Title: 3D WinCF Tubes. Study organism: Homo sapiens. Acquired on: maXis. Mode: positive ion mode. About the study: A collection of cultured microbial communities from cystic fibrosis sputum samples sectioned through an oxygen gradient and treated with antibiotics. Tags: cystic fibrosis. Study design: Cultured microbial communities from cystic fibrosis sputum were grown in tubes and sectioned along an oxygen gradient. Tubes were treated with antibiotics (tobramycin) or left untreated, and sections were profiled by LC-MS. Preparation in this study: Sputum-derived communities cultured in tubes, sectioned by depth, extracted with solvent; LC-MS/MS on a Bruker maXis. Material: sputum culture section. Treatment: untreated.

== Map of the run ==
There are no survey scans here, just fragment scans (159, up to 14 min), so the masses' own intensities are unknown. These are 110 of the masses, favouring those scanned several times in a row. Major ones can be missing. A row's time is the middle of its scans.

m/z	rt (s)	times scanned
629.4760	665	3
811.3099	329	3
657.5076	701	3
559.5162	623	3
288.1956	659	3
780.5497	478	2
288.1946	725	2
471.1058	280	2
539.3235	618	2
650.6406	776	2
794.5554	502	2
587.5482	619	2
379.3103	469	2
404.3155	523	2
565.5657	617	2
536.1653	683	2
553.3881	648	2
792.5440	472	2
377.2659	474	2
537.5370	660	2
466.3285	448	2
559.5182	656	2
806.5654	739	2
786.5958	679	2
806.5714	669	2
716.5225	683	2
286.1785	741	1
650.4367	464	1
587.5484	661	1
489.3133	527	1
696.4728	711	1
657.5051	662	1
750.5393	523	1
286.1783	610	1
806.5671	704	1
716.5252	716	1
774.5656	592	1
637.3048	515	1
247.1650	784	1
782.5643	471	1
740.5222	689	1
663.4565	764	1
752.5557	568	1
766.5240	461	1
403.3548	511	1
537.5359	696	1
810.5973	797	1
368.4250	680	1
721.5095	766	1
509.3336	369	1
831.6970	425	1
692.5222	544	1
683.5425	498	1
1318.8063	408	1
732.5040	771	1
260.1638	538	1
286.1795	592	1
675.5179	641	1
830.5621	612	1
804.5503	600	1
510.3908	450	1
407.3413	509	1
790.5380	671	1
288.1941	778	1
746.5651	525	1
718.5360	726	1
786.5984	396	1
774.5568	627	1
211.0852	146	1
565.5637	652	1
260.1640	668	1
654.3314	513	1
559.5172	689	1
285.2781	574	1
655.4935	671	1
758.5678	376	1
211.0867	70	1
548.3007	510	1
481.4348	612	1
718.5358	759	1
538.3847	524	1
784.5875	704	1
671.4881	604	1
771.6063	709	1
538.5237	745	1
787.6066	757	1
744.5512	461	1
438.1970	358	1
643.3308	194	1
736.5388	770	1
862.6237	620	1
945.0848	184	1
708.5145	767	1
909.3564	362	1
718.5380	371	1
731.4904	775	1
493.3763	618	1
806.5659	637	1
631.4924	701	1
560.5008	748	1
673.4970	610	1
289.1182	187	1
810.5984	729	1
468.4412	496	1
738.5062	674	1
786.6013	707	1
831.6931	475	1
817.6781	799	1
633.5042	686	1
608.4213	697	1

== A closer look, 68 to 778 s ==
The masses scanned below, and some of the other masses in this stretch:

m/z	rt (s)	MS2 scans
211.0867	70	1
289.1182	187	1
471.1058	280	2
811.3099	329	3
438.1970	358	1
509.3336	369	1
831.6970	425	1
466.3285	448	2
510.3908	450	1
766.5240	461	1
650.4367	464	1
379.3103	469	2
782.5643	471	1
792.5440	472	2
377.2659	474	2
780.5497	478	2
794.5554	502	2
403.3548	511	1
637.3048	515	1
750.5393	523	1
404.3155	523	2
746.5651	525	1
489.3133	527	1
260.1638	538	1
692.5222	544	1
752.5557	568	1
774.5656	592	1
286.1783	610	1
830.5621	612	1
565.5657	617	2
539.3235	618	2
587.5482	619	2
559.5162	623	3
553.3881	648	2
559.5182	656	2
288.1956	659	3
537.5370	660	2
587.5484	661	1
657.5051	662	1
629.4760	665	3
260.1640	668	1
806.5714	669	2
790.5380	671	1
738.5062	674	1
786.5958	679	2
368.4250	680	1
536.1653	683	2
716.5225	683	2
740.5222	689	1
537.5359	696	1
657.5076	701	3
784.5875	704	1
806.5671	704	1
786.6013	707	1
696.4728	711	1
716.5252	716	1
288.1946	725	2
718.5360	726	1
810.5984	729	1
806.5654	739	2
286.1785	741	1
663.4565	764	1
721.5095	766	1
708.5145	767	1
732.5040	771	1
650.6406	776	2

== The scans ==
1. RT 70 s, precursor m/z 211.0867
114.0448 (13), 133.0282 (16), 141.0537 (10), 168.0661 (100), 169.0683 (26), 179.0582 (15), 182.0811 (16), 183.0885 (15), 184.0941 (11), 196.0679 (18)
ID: C13H11N2O+; most likely C13H10N2O as [M+H]+. No structure assigned. Much of the strong signal is not assigned to this ion.

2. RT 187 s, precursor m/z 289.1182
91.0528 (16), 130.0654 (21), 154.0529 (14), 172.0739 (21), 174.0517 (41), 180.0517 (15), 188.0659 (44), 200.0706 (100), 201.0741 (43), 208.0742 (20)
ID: C15H17N2O4+; most likely C15H16N2O4 as [M+H]+. No structure assigned. (p = 0.90).
Peaks:
91.0528 C7H7+ (C8H10N2O4 lost)
130.0654 C9H8N+ (C6H9NO4 lost)
172.0739 C11H10NO+ (C4H7NO3 lost)
200.0706 C12H10NO2+ (C3H7NO2 lost)
208.0742 C14H10NO+

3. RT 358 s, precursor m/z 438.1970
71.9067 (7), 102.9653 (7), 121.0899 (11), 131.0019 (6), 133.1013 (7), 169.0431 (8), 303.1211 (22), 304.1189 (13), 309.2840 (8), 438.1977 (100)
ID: Tentative composition C24H30NaO6+. The selected precursor is its M+1 isotope peak.

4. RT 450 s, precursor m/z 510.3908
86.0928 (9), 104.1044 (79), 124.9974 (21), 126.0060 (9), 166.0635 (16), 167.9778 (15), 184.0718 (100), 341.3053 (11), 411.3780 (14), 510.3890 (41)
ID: C26H57NO6P+; most likely C26H56NO6P as [M+H]+. No structure assigned.

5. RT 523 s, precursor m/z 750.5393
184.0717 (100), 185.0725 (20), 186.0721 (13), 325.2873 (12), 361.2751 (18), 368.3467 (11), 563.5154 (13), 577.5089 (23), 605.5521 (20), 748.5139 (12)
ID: Tentative composition C43H77NO7P+. (p = 0.74).
Peaks:
325.2873 C24H37+
605.5521 C39H73O4+ (C4H4NO3P lost)

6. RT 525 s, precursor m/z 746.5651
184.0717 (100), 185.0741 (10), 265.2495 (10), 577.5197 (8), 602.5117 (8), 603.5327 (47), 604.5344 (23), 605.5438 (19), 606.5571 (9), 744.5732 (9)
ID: Ion formula C41H81NO8P+; adduct and structure open. (p = 0.94). Class: Glycerophospholipids.
Peaks:
265.2495 C18H33O+
577.5197 C37H69O4+ (C4H12NO4P lost)
602.5117 C38H68NO4+
603.5327 C39H71O4+
606.5571 C35H77NO4P+ (C6H4O4 lost)

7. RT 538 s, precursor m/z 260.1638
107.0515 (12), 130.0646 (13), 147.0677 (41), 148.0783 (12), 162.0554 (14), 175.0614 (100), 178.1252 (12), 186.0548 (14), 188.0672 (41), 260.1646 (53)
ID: C16H22NO2+; most likely C16H21NO2 as [M+H]+. No structure assigned. (p = 0.99).
Peaks:
130.0646 C9H8N+ (C7H14O2 lost)
162.0554 C9H8NO2+ (C7H14 lost)
260.1646 C16H22NO2+ precursor
Ranked candidates for C16H21NO2 [M+H]+:
2-heptyl-3-hydroxy-4(1H)-Quinolone, CCCCCCCc1nc2ccccc2c(O)c1O: 21%
none of these: 79%

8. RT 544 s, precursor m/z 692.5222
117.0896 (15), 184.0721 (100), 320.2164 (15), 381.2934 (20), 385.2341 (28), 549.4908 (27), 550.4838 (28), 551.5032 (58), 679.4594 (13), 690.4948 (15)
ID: Ion formula C37H75NO8P+; adduct and structure open. (p = 1.00).
Peaks:
117.0896 C6H13O2+
385.2341 C17H38O7P+
550.4838 C34H64NO4+
551.5032 C35H67O4+ (C2H8NO4P lost)

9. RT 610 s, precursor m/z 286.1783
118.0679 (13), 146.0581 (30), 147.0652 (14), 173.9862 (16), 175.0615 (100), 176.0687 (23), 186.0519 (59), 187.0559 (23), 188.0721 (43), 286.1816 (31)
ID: Ion formula C18H24NO2+; adduct and structure open. This scan alone may not settle the call.

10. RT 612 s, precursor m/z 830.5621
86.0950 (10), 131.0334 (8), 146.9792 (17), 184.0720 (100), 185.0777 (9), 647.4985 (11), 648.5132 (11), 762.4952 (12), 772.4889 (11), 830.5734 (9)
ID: Tentatively the lipid PC 40:8 (C48H80NO8P, [M+H]+). This scan alone may not settle the call. (p = 0.60).
Peaks:
86.0950 C5H12N+
131.0334 C5H7O4+
772.4889 C44H71NO8P+ (C4H10 lost)
830.5734 C48H81NO8P+ precursor

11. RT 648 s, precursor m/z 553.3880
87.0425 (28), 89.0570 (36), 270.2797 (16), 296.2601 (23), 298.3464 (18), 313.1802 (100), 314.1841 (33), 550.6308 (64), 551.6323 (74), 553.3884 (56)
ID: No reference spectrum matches. No confident formula. Low-mass fragments fit 87.0425 C4H7O2+.

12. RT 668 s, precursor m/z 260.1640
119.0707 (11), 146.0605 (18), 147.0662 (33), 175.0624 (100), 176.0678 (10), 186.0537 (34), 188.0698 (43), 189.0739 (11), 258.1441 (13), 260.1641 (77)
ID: C16H22NO2+; most likely C16H21NO2 as [M+H]+. No structure assigned. (p = 0.74).
Peaks:
146.0605 C9H8NO+ (C7H14O lost)
188.0698 C11H10NO2+ (C5H12 lost)
260.1641 C16H22NO2+ precursor
Ranked candidates for C16H21NO2 [M+H]+:
2-heptyl-3-hydroxy-4(1H)-Quinolone, CCCCCCCc1nc2ccccc2c(O)c1O: 18%
none of these: 82%

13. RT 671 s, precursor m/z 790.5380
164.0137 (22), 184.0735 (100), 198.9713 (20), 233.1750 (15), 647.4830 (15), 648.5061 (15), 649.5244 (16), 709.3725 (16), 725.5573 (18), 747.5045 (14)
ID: Tentative composition C45H77NO8P+. (p = 0.74).
Peaks:
233.1750 C12H25O4+
648.5061 C39H71NO4P+ (C6H6O4 lost)

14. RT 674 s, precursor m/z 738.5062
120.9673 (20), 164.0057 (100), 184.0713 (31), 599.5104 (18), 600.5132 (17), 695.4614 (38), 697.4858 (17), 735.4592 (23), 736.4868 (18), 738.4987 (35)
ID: Tentative composition C39H74NNaO8P+. This scan alone may not settle the call.

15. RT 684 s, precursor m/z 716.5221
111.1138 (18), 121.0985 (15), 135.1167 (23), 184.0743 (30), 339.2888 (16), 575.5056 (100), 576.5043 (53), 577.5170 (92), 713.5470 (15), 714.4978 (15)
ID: Ion formula C39H75NO8P+; adduct and structure open. (p = 0.99).
Peaks:
135.1167 C10H15+
339.2888 C21H39O3+
575.5056 C37H67O4+ (C2H8NO4P lost)
577.5170 C37H69O4+ (C2H6NO4P lost)

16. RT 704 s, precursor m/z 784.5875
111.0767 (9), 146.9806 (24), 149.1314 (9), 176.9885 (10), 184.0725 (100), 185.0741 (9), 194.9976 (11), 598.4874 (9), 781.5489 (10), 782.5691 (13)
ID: C44H83NO8P+; most likely C44H82NO8P as [M+H]+. No structure assigned. (p = 0.74).
Peaks:
149.1314 C11H17+

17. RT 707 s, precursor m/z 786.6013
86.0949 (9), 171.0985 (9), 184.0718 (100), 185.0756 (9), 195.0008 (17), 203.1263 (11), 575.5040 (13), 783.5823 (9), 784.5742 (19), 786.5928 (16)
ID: Ion formula C44H85NO8P+; adduct and structure open. (p = 0.90). Class: Glycerophospholipids.
Peaks:
86.0949 C5H12N+
203.1263 C10H19O4+
575.5040 C37H67O4+
786.5928 C44H85NO8P+ precursor

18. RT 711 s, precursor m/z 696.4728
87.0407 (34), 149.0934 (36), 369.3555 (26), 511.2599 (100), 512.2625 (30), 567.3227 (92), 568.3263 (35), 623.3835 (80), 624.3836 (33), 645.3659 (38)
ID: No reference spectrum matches. No confident formula.

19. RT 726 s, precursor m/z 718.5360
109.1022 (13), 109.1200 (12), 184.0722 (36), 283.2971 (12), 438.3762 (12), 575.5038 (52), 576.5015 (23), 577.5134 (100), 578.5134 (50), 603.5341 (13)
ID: Ion formula C39H77NO8P+; adduct and structure open. (p = 0.98). Class: Glycerophospholipids.
Peaks:
109.1022 C8H13+
283.2971 C19H39O+
575.5038 C37H67O4+
577.5134 C37H69O4+ (C2H8NO4P lost)
578.5134 C36H68NO4+ (C3H9O4P lost)

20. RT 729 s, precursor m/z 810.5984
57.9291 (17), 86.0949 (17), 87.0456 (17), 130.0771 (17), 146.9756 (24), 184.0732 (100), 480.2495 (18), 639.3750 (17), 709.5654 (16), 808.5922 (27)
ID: [M+H]+ of PC 38:4, C46H84NO8P (rule-based lipid annotation). Only the total of carbons and double bonds is known.
Peaks:
86.0949 C5H12N+

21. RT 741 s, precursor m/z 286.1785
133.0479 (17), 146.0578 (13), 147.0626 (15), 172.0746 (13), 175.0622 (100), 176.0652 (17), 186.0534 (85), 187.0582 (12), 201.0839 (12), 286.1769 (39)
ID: Tentative composition C18H24NO2+. (p = 0.57).
Peaks:
172.0746 C11H10NO+ (C7H14O lost)
186.0534 C11H8NO2+ (C7H16 lost)
286.1769 C18H24NO2+ precursor

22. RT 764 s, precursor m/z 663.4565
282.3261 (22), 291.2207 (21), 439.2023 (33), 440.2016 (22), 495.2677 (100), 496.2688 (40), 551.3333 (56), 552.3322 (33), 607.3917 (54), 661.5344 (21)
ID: [M+H]+ of C42H63O4P; best candidate, uncertain: Tris(2,4-di-tert-butylphenyl)phosphate, CC(C)(C)c1ccc(OP(=O)(Oc2ccc(C(C)(C)C)cc2C(C)(C)C)Oc2ccc(C(C)(C)C)cc2C(C)(C)C)c(C(C)(C)C)c1.

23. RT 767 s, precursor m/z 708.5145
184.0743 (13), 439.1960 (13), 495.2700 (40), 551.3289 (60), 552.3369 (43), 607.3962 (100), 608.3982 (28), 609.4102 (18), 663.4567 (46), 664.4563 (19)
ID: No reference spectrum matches. No confident formula. Mass differences fit C2H7N to 663.4567.

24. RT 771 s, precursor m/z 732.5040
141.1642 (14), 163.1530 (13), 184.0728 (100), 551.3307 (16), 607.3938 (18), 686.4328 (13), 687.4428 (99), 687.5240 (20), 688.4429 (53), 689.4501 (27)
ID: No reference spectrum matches. No confident formula. Mass differences fit C2H7N to 687.4428. Low-mass fragments fit 141.1642 C10H21+.

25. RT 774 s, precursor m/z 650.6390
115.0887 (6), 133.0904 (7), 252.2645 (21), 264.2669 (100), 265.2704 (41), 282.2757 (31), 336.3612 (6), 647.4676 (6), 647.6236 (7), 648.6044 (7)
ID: Likely the lipid Cer 42:1;O2 (C42H83NO3, [M+H]+). (p = 0.74).
Peaks:
264.2669 C18H34N+
282.2757 C18H36NO+
336.3612 C23H46N+

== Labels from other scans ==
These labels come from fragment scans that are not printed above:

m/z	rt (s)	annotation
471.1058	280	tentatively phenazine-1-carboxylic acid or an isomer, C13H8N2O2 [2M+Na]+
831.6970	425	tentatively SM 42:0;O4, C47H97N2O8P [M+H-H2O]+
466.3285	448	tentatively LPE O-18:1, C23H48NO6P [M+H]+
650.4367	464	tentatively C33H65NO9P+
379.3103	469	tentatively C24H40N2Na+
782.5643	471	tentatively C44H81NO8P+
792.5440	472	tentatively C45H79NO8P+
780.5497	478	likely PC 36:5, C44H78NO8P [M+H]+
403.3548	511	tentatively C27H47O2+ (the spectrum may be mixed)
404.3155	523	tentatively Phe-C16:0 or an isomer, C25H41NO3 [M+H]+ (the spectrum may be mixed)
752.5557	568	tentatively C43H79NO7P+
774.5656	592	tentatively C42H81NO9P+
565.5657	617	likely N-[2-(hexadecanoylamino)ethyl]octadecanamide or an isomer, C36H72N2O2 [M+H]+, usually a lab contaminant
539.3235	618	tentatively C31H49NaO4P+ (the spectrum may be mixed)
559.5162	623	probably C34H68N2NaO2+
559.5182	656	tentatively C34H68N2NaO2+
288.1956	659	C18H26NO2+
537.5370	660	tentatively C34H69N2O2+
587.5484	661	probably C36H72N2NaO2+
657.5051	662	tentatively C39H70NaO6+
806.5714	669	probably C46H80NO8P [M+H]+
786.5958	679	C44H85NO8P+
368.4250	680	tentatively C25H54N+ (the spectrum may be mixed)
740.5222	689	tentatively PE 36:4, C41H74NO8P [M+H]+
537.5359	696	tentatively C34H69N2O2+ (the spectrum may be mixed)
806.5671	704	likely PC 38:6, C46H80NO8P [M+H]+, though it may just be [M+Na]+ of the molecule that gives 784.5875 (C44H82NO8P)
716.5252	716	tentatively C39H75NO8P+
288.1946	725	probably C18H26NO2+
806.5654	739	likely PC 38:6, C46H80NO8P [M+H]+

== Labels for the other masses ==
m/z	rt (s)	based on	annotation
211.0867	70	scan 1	probably C13H10N2O [M+H]+ (the spectrum may be mixed)
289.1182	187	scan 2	probably C15H16N2O4 [M+H]+
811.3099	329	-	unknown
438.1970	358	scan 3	perhaps an isotope peak of C24H30NaO6+
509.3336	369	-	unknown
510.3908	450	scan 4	probably C26H56NO6P [M+H]+
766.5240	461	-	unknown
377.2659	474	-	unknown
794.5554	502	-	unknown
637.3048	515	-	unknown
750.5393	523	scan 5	tentatively C43H77NO7P+
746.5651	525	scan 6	C41H81NO8P+
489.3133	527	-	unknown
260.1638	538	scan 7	probably C16H21NO2 [M+H]+
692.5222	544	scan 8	C37H75NO8P+
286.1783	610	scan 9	probably C18H24NO2+
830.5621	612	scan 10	tentatively PC 40:8, C48H80NO8P [M+H]+
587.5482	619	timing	probably [M+Na]+ of the molecule that gives 565.5657 (likely N-[2-(hexadecanoylamino)ethyl]octadecanamide or an isomer), usually a lab contaminant
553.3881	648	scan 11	unknown
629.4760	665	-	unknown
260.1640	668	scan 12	probably C16H21NO2 [M+H]+
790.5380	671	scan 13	tentatively C45H77NO8P+
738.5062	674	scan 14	tentatively C39H74NNaO8P+
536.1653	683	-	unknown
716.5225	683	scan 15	C39H75NO8P+
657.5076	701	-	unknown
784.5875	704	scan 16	probably C44H82NO8P [M+H]+
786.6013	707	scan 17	C44H85NO8P+
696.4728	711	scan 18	unknown
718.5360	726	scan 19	C39H77NO8P+
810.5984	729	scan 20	PC 38:4, C46H84NO8P [M+H]+
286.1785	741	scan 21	tentatively C18H24NO2+
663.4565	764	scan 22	tentatively Tris(2,4-di-tert-butylphenyl)phosphate, C42H63O4P [M+H]+, usually a lab contaminant
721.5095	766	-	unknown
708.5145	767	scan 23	unknown
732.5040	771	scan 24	unknown
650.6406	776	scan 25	likely Cer 42:1;O2, C42H83NO3 [M+H]+

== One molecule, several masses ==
- At 617 s, 2 masses probably come from one molecule, likely N-[2-(hexadecanoylamino)ethyl]octadecanamide or an isomer (C36H72N2O2), usually a lab contaminant: 565.5657 [M+H]+ and 587.5482 [M+Na]+.